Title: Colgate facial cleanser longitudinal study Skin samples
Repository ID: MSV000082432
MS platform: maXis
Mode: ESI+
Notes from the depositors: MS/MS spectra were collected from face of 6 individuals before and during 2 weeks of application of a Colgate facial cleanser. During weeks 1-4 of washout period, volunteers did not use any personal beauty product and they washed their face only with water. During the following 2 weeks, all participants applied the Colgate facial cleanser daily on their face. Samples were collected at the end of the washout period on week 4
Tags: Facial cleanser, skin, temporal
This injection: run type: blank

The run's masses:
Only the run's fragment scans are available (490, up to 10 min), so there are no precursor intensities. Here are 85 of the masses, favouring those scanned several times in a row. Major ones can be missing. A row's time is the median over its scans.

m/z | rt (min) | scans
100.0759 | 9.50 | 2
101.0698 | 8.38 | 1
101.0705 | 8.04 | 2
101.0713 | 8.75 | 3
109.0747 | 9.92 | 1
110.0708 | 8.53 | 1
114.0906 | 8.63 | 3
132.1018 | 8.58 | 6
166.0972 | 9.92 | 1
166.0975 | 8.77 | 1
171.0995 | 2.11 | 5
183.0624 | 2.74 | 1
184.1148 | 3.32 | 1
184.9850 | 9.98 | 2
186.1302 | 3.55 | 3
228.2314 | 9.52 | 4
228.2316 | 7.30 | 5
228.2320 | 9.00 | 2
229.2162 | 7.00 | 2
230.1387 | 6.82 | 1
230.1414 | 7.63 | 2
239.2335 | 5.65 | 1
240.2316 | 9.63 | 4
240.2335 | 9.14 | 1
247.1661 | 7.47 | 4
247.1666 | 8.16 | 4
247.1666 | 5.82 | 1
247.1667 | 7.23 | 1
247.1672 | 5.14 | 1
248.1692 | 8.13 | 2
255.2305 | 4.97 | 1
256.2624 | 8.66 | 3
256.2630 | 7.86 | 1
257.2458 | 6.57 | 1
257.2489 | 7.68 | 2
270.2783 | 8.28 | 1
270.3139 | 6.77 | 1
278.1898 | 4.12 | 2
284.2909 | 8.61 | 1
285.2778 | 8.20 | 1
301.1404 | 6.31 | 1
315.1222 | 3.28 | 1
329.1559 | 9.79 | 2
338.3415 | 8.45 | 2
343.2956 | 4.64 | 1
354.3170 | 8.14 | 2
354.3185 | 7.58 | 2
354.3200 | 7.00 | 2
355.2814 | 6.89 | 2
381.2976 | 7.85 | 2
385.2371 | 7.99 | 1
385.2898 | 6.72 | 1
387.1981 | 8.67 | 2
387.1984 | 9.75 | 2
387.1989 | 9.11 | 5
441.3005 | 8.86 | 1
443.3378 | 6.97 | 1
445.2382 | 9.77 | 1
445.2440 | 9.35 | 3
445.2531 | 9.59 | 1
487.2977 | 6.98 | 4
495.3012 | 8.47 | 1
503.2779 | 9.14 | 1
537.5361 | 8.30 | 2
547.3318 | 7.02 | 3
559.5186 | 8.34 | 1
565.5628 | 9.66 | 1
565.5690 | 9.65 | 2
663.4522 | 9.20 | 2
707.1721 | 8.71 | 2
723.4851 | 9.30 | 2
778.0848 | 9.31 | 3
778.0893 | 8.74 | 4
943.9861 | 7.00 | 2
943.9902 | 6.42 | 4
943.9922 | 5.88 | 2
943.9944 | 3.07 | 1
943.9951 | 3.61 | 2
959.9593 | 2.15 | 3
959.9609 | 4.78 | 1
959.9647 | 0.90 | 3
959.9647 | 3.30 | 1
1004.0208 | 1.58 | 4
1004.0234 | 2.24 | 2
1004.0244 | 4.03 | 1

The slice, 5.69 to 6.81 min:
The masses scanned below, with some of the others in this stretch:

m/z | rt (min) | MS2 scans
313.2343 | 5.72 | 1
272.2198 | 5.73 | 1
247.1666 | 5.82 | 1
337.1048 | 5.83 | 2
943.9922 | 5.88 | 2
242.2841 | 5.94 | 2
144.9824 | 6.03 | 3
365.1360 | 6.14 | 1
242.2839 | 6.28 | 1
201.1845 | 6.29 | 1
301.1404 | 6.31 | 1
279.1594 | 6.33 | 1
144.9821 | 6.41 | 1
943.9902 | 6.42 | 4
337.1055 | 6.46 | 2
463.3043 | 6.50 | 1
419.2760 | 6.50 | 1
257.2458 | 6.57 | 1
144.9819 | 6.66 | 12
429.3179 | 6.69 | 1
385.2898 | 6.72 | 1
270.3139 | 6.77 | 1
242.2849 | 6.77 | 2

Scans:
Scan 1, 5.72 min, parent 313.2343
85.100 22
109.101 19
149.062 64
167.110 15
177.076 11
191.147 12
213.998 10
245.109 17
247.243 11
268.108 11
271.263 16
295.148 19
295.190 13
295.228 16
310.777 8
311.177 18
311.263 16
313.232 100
Small ions: 109.101 C8H13+, 85.100 C6H13+. No formula scored well. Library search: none.

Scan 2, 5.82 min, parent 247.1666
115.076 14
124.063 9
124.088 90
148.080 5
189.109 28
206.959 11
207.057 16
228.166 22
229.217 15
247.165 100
Tentative composition C12H19N6+. A better scan would help confirm this.

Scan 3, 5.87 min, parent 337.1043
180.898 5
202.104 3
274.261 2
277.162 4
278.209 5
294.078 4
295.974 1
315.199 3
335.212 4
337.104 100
Tentative composition C18H18NaO5+. This ion alone may not settle the call.

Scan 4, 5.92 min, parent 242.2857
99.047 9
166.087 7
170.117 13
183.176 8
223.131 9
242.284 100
Tentative composition C16H36N+. A better scan would help confirm this.

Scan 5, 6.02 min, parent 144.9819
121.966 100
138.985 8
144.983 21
Tentative composition C2H7ClO3P+. Some main peaks are unassigned, so the spectrum may be mixed.

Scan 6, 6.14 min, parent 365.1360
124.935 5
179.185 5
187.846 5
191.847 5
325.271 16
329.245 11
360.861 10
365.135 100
Ion formula C20H22NaO5+; adduct and structure open. This ion alone may not settle the call.

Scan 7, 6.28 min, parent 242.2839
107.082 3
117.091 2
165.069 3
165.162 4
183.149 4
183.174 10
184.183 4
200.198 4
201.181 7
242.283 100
Tentative composition C16H36N+.

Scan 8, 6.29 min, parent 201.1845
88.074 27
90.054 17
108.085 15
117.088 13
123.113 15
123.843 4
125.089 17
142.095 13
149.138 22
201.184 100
Tentative composition C12H25O2+.

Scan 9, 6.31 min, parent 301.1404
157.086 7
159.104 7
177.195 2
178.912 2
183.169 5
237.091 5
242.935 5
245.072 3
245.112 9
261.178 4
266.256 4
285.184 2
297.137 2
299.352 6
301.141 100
Tentative composition C16H22NaO4+.

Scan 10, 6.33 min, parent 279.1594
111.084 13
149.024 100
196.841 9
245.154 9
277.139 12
Ion C16H23O4+, likely [M+H]+ of C16H22O4; structure open.
Peaks:
- 149.024 C8H5O3+

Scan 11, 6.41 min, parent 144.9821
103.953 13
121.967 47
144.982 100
Tentative composition C5H2N2NaS+. A better scan would help confirm this.

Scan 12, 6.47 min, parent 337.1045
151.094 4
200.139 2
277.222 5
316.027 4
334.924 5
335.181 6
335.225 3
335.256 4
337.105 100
Tentative composition C18H18NaO5+. This ion alone may not settle the call.

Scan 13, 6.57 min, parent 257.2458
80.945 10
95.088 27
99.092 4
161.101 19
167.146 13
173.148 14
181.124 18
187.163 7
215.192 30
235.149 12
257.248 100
Tentative composition C16H33O2+. May be an in-source fragment. Some main peaks are unassigned, so the spectrum may be mixed.

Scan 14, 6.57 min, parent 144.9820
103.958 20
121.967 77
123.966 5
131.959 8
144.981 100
Likely inorganic or metal-containing ion.

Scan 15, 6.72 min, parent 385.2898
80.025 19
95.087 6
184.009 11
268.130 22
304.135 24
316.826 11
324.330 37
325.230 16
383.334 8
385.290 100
Tentative composition C20H42NaO5+. This ion alone may not settle the call. Some main peaks are unassigned, so the spectrum may be mixed.

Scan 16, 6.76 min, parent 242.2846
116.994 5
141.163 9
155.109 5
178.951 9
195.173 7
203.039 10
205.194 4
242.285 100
Tentative composition C16H36N+.

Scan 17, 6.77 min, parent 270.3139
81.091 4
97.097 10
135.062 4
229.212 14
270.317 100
Tentative composition C18H40N+.

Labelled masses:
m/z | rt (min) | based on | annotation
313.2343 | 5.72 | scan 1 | unlabelled
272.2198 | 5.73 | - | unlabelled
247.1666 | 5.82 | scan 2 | tentatively C12H19N6+
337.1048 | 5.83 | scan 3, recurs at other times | tentatively C18H18NaO5+ (perhaps background, or a peak's tail)
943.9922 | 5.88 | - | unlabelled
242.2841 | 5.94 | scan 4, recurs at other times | tentatively C16H36N+ (perhaps background, or a peak's tail)
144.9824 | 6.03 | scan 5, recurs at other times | tentatively C2H7ClO3P+ (the spectrum may be mixed) (perhaps background, or a peak's tail)
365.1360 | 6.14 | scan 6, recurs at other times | probably C20H22NaO5+ (perhaps background, or a peak's tail)
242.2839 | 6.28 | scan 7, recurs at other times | tentatively C16H36N+ (perhaps background, or a peak's tail)
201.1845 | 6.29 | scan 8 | tentatively C12H25O2+
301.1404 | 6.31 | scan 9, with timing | probably [M+Na]+ of the molecule that gives 279.1594 (C16H22O4)
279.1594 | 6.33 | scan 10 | probably C16H22O4 [M+H]+
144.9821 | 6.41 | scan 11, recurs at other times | tentatively C5H2N2NaS+ (perhaps background, or a peak's tail)
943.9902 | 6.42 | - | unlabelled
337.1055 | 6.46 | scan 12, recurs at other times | tentatively C18H18NaO5+ (perhaps background, or a peak's tail)
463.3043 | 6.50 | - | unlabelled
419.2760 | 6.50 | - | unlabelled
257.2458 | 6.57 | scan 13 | tentatively C16H33O2+ (the spectrum may be mixed)
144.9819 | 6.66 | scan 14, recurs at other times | probably an inorganic or metal-containing ion (perhaps background, or a peak's tail)
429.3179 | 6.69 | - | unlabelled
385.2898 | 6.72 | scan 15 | tentatively C20H42NaO5+ (the spectrum may be mixed)
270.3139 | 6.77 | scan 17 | tentatively C18H40N+
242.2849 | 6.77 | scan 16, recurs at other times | tentatively C16H36N+ (perhaps background, or a peak's tail)

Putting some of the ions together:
- At 6.33 min, 2 masses probably come from one molecule, C16H22O4: 279.1594 [M+H]+ and 301.1404 [M+Na]+.